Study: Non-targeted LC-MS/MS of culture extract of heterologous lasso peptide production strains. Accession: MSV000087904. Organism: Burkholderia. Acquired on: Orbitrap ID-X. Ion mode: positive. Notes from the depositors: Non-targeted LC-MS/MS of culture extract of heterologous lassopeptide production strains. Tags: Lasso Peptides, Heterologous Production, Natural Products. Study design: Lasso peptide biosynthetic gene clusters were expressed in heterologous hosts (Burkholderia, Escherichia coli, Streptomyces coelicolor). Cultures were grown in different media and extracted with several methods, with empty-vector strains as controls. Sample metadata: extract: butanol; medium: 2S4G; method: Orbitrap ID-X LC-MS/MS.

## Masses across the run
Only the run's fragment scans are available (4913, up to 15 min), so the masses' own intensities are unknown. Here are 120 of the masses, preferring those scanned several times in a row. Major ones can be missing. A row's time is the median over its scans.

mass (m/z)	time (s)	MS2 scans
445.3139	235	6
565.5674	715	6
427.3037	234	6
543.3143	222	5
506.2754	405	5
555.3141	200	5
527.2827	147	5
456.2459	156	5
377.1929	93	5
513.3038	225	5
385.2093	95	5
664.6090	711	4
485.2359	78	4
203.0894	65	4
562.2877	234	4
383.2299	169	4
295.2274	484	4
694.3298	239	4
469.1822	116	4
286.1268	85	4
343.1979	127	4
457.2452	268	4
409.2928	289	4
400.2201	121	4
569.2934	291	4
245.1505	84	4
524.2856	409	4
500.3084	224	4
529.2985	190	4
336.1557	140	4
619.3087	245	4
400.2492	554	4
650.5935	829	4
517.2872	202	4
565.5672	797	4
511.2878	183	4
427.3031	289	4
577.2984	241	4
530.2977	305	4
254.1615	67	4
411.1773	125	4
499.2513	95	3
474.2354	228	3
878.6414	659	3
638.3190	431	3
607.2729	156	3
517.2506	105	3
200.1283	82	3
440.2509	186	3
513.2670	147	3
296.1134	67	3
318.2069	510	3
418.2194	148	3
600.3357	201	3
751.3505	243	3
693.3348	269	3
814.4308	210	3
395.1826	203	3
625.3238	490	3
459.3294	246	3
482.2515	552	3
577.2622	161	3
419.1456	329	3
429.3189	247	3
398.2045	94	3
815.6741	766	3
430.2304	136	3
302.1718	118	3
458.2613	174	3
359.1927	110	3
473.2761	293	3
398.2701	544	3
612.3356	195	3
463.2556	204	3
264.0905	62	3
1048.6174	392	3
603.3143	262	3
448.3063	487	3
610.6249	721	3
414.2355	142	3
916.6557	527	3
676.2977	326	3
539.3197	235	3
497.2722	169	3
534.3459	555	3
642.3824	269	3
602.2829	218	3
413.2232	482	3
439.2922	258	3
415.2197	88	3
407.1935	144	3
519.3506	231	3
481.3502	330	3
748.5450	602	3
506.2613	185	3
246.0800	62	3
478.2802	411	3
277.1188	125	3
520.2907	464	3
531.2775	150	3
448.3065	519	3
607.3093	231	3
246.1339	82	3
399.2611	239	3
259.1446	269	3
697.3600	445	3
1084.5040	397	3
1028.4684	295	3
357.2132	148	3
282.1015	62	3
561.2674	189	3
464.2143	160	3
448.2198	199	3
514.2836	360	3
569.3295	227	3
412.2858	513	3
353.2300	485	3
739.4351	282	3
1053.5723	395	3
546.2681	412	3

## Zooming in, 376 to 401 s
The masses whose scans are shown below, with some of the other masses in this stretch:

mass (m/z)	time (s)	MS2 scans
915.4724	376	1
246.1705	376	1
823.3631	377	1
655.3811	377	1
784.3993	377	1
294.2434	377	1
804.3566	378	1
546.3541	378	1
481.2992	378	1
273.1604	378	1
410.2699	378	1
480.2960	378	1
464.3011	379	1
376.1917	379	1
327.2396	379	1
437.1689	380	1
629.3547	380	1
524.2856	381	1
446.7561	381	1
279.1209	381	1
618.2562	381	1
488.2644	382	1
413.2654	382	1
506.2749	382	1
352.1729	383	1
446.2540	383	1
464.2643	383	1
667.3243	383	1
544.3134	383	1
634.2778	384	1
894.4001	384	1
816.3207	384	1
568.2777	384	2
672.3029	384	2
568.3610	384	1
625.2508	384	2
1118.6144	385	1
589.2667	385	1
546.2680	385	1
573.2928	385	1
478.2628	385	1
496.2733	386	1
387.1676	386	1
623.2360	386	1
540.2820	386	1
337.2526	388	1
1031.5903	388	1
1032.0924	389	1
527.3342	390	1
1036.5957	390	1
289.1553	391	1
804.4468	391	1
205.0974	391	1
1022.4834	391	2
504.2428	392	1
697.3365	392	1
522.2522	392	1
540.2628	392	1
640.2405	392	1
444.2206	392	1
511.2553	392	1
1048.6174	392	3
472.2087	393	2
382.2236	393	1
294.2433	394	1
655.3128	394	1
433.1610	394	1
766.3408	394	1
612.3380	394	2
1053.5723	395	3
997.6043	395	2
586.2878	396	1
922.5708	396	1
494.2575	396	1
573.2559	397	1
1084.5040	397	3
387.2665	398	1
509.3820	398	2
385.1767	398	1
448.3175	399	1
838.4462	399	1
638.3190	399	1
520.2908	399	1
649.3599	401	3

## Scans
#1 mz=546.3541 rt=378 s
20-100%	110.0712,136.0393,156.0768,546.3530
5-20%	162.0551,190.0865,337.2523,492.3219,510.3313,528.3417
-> C30H47N3O6, [M+H]+: His-CA or an isomer (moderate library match). CC(CCC(=O)NC(Cc1c[nH]cn1)C(=O)O)C1CCC2C3C(O)CC4CC(O)CCC4(C)C3CC(O)C12C.
Peak assignments: m/z 110.0712 C5H8N3+; m/z 156.0768 C6H10N3O2+; m/z 337.2523 C24H33O+; m/z 492.3219 C30H42N3O3+; m/z 510.3313 C30H44N3O4+; m/z 528.3417 C30H46N3O5+; m/z 546.3530 C30H48N3O6+ precursor

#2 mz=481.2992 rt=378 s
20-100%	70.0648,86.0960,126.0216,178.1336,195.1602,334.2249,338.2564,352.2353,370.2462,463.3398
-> By mass alone: 86.0960 C5H12N+, 70.0648 C4H8N+. No confident formula. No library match.

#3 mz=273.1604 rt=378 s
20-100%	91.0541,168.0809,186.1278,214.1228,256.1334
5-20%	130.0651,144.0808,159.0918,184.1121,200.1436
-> Composition C16H21N2O2+; not identified further.
Peak assignments: m/z 91.0541 C7H7+; m/z 130.0651 C9H8N+; m/z 144.0808 C10H10N+; m/z 159.0918 C10H11N2+; m/z 168.0809 C12H10N+; m/z 184.1121 C13H14N+; m/z 186.1278 C13H16N+; m/z 200.1436 C14H18N+; m/z 214.1228 C14H16NO+; m/z 256.1334 C16H18NO2+

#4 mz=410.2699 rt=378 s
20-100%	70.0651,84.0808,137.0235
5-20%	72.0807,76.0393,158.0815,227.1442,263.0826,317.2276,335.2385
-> Mass differences fit C2H5NO2 to 335.2385. Tentative formulas, best first: C26H36NO3+, score 0.59. The first would be C26H35NO3 as [M+H]+. Assuming C26H36NO3+: fragments: 317.2276 C24H29+, 158.0815 C7H12NO3+, 137.0235 C7H5O3+, 84.0808 C5H10N+, 76.0393 C2H6NO2+, 72.0807 C4H10N+, 70.0651 C4H8N+. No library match.

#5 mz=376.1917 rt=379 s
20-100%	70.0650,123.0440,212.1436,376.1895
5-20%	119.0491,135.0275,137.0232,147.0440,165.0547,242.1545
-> Tentative formulas, best first: C24H26NO3+, score 0.67. Assuming C24H26NO3+: assigned ions: 242.1545 C16H20NO+, 212.1436 C15H18N+, 165.0547 C9H9O3+, 147.0440 C9H7O2+, 137.0232 C7H5O3+, 123.0440 C7H7O2+, 119.0491 C8H7O+, 70.0650 C4H8N+. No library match.

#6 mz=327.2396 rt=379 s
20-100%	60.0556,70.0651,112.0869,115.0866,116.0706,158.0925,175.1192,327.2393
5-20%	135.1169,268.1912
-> Likely formula C16H30N4O3 ([M+H]+, ion C16H31N4O3+).
Peak assignments: m/z 70.0651 C4H8N+; m/z 112.0869 C5H10N3+; m/z 115.0866 C5H11N2O+; m/z 116.0706 C5H10NO2+; m/z 135.1169 C10H15+; m/z 158.0925 C6H12N3O2+; m/z 175.1192 C6H15N4O2+; m/z 268.1912 C15H26NO3+; m/z 327.2393 C16H31N4O3+ precursor

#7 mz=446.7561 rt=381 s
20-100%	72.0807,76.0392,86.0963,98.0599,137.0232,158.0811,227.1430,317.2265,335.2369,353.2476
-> By mass alone: 158.0811 C7H12NO3+, 98.0599 C5H8NO+, 86.0963 C5H12N+, 76.0392 C2H6NO2+, 72.0807 C4H10N+. No confident formula. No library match.

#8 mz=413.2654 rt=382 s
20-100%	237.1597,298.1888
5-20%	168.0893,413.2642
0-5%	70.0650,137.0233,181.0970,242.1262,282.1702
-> Tentative formulas, best first: C21H37N2O6+, score 0.71. The first would be C21H36N2O6 as [M+H]+. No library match.

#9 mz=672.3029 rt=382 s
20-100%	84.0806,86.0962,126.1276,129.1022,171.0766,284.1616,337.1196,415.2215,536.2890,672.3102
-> By mass alone: 171.0766 C7H11N2O3+, 129.1022 C6H13N2O+, 126.1276 C8H16N+, 86.0962 C5H12N+, 84.0806 C5H10N+. No confident formula. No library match.

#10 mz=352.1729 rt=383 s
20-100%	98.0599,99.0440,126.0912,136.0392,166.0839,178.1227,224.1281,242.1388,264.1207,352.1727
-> By mass alone: 126.0912 C7H12NO+, 99.0440 C5H7O2+, 98.0599 C5H8NO+. No confident formula. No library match.

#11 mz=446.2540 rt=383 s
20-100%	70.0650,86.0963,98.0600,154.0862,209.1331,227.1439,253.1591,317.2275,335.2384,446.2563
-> Tentative composition C25H36NO6+. Another ion of the same compound would help confirm this.
Peak assignments: m/z 70.0650 C4H8N+; m/z 86.0963 C5H12N+; m/z 98.0600 C5H8NO+; m/z 154.0862 C8H12NO2+; m/z 209.1331 C16H17+; m/z 227.1439 C16H19O+; m/z 253.1591 C18H21O+; m/z 317.2275 C24H29+; m/z 335.2384 C24H31O+; m/z 446.2563 C25H36NO6+ precursor

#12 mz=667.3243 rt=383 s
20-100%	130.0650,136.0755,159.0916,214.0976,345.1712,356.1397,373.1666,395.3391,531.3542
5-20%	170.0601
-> Likely formula C37H42N6O6 ([M+H]+, ion C37H43N6O6+).
Peak assignments: m/z 130.0650 C9H8N+; m/z 136.0755 C8H10NO+; m/z 159.0916 C10H11N2+; m/z 170.0601 C11H8NO+; m/z 214.0976 C12H12N3O+; m/z 345.1712 C21H21N4O+; m/z 356.1397 C22H18N3O2+; m/z 373.1666 C22H21N4O2+
Chance of each structure for C37H42N6O6 [M+H]+: 9% CCC(C)C(NC(=O)C(Cc1ccc(O)cc1)NC(=O)C(Cc1c[nH]c2ccccc12)NC(=O)C(N)Cc1c[nH]c2ccccc12)C(=O)O (in silico); 8% CC(C)CC(NC(=O)C(Cc1ccc(O)cc1)NC(=O)C(Cc1c[nH]c2ccccc12)NC(=O)C(N)Cc1c[nH]c2ccccc12)C(=O)O (in silico); 83% other

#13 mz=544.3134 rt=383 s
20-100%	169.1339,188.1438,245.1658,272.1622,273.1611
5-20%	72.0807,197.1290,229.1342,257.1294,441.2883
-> Likely formula C28H41N5O6 ([M+H]+, ion C28H42N5O6+).
Peak assignments: m/z 72.0807 C4H10N+; m/z 169.1339 C9H17N2O+; m/z 188.1438 C13H18N+; m/z 197.1290 C10H17N2O2+; m/z 229.1342 C14H17N2O+; m/z 245.1658 C15H21N2O+; m/z 257.1294 C15H17N2O2+

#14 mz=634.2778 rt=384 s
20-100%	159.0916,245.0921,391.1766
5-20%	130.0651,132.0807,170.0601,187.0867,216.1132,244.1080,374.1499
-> Likely formula C35H35N7O5 ([M+H]+, ion C35H36N7O5+). Likely class: Polypeptides.
Peak assignments: m/z 130.0651 C9H8N+; m/z 132.0807 C9H10N+; m/z 159.0916 C10H11N2+; m/z 170.0601 C11H8NO+; m/z 187.0867 C11H11N2O+; m/z 216.1132 C12H14N3O+; m/z 244.1080 C13H14N3O2+; m/z 245.0921 C13H13N2O3+; m/z 374.1499 C22H20N3O3+; m/z 391.1766 C22H23N4O3+

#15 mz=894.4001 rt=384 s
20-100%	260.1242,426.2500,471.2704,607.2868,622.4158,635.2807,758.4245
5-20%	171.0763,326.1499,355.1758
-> By mass alone: 171.0763 C7H11N2O3+. No confident formula. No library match.

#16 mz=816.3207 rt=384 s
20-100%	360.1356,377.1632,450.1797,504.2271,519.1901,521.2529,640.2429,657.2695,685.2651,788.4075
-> No confident formula. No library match.

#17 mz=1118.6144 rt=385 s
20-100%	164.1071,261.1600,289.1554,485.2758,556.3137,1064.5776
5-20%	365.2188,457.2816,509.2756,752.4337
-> By mass alone: 164.1071 C10H14NO+. No confident formula. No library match.

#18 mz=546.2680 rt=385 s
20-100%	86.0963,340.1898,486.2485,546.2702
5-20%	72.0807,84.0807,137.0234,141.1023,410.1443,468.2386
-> Likely formula C27H41NO9 ([M+Na]+, ion C27H41NNaO9+).
Peak assignments: m/z 72.0807 C4H10N+; m/z 84.0807 C5H10N+; m/z 86.0963 C5H12N+; m/z 137.0234 C7H5O3+; m/z 410.1443 C19H24NO9+; m/z 468.2386 C27H34NO6+; m/z 486.2485 C27H36NO7+; m/z 546.2702 C27H41NNaO9+ precursor

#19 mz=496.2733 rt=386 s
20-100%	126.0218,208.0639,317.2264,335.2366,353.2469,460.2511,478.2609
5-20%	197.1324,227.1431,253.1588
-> Composition C26H42NO6S+; not identified further. Likely class: Steroids and steroid derivatives.
Peak assignments: m/z 126.0218 C2H8NO3S+; m/z 197.1324 C15H17+; m/z 208.0639 C7H14NO4S+; m/z 227.1431 C16H19O+; m/z 253.1588 C18H21O+; m/z 317.2264 C24H29+; m/z 335.2366 C24H31O+; m/z 353.2469 C24H33O2+; m/z 460.2511 C26H38NO4S+; m/z 478.2609 C26H40NO5S+

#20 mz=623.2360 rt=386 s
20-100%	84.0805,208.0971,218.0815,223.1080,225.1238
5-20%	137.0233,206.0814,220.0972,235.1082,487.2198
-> By mass alone: 84.0805 C5H10N+. No confident formula. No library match.

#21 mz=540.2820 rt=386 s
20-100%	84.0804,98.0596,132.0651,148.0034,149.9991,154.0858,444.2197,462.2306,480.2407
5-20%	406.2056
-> Tentative composition C27H42NO10+. A better scan would help confirm this.
Peak assignments: m/z 84.0804 C5H10N+; m/z 98.0596 C5H8NO+; m/z 132.0651 C5H10NO3+; m/z 154.0858 C8H12NO2+

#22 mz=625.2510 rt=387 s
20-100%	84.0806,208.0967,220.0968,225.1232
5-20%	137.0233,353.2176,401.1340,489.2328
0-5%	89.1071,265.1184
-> Tentatively Protochelin, O=C(NCCCCNC(=O)C(CCCCNC(=O)c1cccc(O)c1O)NC(=O)c1cccc(O)c1O)c1cccc(O)c1O (C31H36N4O10, [M+H]+).
Peak assignments: m/z 84.0806 C5H10N+; m/z 137.0233 C7H5O3+; m/z 208.0967 C11H14NO3+; m/z 220.0968 C12H14NO3+; m/z 225.1232 C11H17N2O3+; m/z 401.1340 C20H21N2O7+; m/z 489.2328 C24H33N4O7+
Chance of each structure for C31H36N4O10 [M+H]+: 67% Protochelin, O=C(NCCCCNC(=O)C(CCCCNC(=O)c1cccc(O)c1O)NC(=O)c1cccc(O)c1O)c1cccc(O)c1O; 4% O=C(NCCCCC(NC(=O)c1ccc(O)cc1O)C(=O)NCCCCNC(=O)c1cccc(O)c1O)c1ccc(O)c(O)c1; 29% other

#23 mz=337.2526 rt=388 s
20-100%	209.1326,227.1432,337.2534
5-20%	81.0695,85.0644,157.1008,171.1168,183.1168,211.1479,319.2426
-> Tentative composition C24H33O+.
Peak assignments: m/z 81.0695 C6H9+; m/z 85.0644 C5H9O+; m/z 157.1008 C12H13+; m/z 171.1168 C13H15+; m/z 183.1168 C14H15+; m/z 209.1326 C16H17+; m/z 211.1479 C16H19+; m/z 227.1432 C16H19O+; m/z 319.2426 C24H31+; m/z 337.2534 C24H33O+ precursor

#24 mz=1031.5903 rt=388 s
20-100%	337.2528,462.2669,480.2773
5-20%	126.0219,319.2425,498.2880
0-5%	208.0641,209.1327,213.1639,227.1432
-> Composition C52H91N2O14S2+; not identified further.
Peak assignments: m/z 126.0219 C2H8NO3S+; m/z 208.0641 C7H14NO4S+; m/z 227.1432 C16H19O+; m/z 462.2669 C26H40NO4S+

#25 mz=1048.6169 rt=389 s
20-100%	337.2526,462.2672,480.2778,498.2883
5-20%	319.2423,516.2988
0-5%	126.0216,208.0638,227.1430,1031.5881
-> Composition C52H94N3O14S2+; not identified further. Another ion of the same compound would help confirm this.
Peak assignments: m/z 126.0216 C2H8NO3S+; m/z 227.1430 C16H19O+; m/z 480.2778 C26H42NO5S+; m/z 498.2883 C26H44NO6S+; m/z 516.2988 C26H46NO7S+

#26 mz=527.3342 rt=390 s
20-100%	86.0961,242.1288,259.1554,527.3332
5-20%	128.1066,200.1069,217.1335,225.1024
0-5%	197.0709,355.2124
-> By mass alone: 86.0961 C5H12N+. No confident formula. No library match.

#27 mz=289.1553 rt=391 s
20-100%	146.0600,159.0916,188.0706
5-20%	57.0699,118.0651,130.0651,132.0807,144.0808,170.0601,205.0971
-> [M+H]+, C16H20N2O3, CCCCC(=O)NC(Cc1c[nH]c2ccccc12)C(=O)O, Trp-C5:0 [level 2].
Peak assignments: m/z 57.0699 C4H9+ (*CCCC); m/z 118.0651 C8H8N+ (*c1c[nH]c2ccccc12); m/z 130.0651 C9H8N+ indolylmethyl (quinolinium); m/z 132.0807 C9H10N+ (*Cc1c[nH]c2ccccc12); m/z 144.0808 C10H10N+; m/z 146.0600 C9H8NO+; m/z 159.0916 C10H11N2+ tryptophan immonium; m/z 170.0601 C11H8NO+; m/z 188.0706 C11H10NO2+ (*C(Cc1c[nH]c2ccccc12)C(=O)O); m/z 205.0971 C11H13N2O2+ (*NC(Cc1c[nH]c2ccccc12)C(=O)O)

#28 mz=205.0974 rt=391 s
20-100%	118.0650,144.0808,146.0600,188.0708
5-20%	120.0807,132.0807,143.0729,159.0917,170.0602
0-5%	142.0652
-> Likely formula C11H12N2O2 ([M+H]+, ion C11H13N2O2+). Likely class: Indoles and derivatives.
Peak assignments: m/z 118.0650 C8H8N+; m/z 120.0807 C8H10N+; m/z 132.0807 C9H10N+; m/z 142.0652 C10H8N+; m/z 144.0808 C10H10N+; m/z 146.0600 C9H8NO+; m/z 159.0917 C10H11N2+; m/z 170.0602 C11H8NO+; m/z 188.0708 C11H10NO2+

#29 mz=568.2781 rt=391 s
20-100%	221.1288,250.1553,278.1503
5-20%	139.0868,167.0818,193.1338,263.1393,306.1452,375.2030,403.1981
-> By mass alone: 167.0818 C8H11N2O2+, 139.0868 C7H11N2O+. No confident formula. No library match.

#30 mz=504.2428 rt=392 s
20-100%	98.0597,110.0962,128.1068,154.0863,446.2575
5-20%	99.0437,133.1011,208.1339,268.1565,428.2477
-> By mass alone: 154.0863 C8H12NO2+, 133.1011 C10H13+, 128.1068 C7H14NO+, 110.0962 C7H12N+. No confident formula. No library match.

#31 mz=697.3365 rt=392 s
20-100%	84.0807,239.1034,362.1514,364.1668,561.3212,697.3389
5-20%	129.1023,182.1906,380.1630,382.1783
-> By mass alone: 129.1023 C6H13N2O+, 84.0807 C5H10N+. No confident formula. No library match.

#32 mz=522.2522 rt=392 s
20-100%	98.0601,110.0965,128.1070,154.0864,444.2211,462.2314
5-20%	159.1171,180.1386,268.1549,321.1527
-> Tentative composition C27H40NO7S+. Another ion of the same compound would help confirm this.
Peak assignments: m/z 98.0601 C5H8NO+; m/z 110.0965 C7H12N+; m/z 128.1070 C7H14NO+; m/z 154.0864 C8H12NO2+; m/z 159.1171 C12H15+; m/z 180.1386 C11H18NO+; m/z 268.1549 C14H22NO4+; m/z 321.1527 C18H25O3S+; m/z 444.2211 C25H34NO4S+; m/z 462.2314 C25H36NO5S+

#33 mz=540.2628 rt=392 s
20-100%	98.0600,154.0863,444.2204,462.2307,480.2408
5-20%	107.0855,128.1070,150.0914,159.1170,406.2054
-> Tentative composition C27H42NO8S+.
Peak assignments: m/z 98.0600 C5H8NO+; m/z 107.0855 C8H11+; m/z 128.1070 C7H14NO+; m/z 150.0914 C9H12NO+; m/z 154.0863 C8H12NO2+; m/z 159.1170 C12H15+; m/z 406.2054 C22H32NO4S+; m/z 444.2204 C25H34NO4S+; m/z 462.2307 C25H36NO5S+; m/z 480.2408 C25H38NO6S+

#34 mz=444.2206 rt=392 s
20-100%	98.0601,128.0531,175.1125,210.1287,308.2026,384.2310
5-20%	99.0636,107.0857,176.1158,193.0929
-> Tentative formulas, best first: C25H34NO4S+, score 0.54. The first would be C25H33NO4S as [M+H]+. Assuming C25H34NO4S+: peaks explained: 210.1287 C15H16N+, 175.1125 C12H15O+, 128.0531 C6H10NS+, 107.0857 C8H11+, 98.0601 C5H8NO+. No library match.

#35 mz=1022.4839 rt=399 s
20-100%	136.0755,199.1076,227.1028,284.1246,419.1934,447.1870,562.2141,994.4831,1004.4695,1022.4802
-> By mass alone: 136.0755 C8H10NO+. No confident formula. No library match.

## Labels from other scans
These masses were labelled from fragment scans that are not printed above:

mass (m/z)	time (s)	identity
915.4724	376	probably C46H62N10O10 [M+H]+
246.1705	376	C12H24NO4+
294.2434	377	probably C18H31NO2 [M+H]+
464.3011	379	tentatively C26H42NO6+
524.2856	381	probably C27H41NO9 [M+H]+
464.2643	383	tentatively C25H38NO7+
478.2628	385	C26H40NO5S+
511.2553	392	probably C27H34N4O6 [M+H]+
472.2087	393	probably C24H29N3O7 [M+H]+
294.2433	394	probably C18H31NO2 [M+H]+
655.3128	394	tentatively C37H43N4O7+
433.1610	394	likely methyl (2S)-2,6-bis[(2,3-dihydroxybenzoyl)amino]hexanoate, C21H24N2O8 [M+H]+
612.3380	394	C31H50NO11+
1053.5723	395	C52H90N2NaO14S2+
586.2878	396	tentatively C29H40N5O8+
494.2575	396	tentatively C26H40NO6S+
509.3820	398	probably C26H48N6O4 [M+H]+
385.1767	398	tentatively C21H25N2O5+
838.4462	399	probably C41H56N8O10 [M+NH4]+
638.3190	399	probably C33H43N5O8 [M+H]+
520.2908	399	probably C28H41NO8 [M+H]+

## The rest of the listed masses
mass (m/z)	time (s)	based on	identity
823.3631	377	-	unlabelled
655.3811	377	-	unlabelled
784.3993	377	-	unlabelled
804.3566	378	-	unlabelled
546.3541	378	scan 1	tentatively His-CA or an isomer, C30H47N3O6 [M+H]+
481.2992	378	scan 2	unlabelled
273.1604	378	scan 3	C16H21N2O2+
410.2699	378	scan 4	unlabelled
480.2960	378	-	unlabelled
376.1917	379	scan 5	unlabelled
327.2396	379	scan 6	probably C16H30N4O3 [M+H]+
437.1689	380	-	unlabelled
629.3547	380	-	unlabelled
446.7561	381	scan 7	unlabelled
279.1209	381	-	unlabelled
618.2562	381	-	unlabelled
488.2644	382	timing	probably [M+H-2H2O]+ of the molecule that gives 524.2856 (C27H41NO9)
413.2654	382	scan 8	unlabelled
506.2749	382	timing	probably [M+H-H2O]+ of the molecule that gives 524.2856 (C27H41NO9)
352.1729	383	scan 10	unlabelled
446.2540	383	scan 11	tentatively C25H36NO6+
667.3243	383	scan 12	probably C37H42N6O6 [M+H]+
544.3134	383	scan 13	probably C28H41N5O6 [M+H]+
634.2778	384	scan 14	probably C35H35N7O5 [M+H]+
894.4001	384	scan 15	unlabelled
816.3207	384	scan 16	unlabelled
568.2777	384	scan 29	unlabelled
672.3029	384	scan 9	unlabelled
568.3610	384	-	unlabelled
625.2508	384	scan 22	tentatively Protochelin, C31H36N4O10 [M+H]+
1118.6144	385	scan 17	unlabelled
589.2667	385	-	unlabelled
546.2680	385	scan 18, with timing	probably [M+Na]+ of the molecule that gives 524.2856 (C27H41NO9)
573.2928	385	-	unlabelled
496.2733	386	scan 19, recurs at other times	C26H42NO6S+ (perhaps background, or a peak's tail)
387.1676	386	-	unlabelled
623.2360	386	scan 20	unlabelled
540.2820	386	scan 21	tentatively C27H42NO10+
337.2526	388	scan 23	tentatively C24H33O+
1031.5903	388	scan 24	C52H91N2O14S2+
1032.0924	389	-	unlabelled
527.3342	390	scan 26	unlabelled
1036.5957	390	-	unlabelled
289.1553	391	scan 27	putatively Trp-C5:0, C16H20N2O3 [M+H]+
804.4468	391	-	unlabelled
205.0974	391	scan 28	probably C11H12N2O2 [M+H]+
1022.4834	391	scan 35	unlabelled
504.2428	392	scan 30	unlabelled
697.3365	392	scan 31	unlabelled
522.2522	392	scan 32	tentatively C27H40NO7S+
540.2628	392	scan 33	tentatively C27H42NO8S+
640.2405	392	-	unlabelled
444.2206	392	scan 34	unlabelled
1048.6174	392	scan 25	probably C52H94N3O14S2+
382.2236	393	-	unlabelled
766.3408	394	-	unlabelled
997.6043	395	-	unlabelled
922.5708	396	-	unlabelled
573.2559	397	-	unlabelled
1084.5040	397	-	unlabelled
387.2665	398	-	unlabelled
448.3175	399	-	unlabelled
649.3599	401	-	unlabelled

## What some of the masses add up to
- At 381 s, 4 masses probably come from one molecule, C27H41NO9: 524.2856 [M+H]+, 546.2680 [M+Na]+, 506.2749 [M+H-H2O]+ and 488.2644 [M+H-2H2O]+.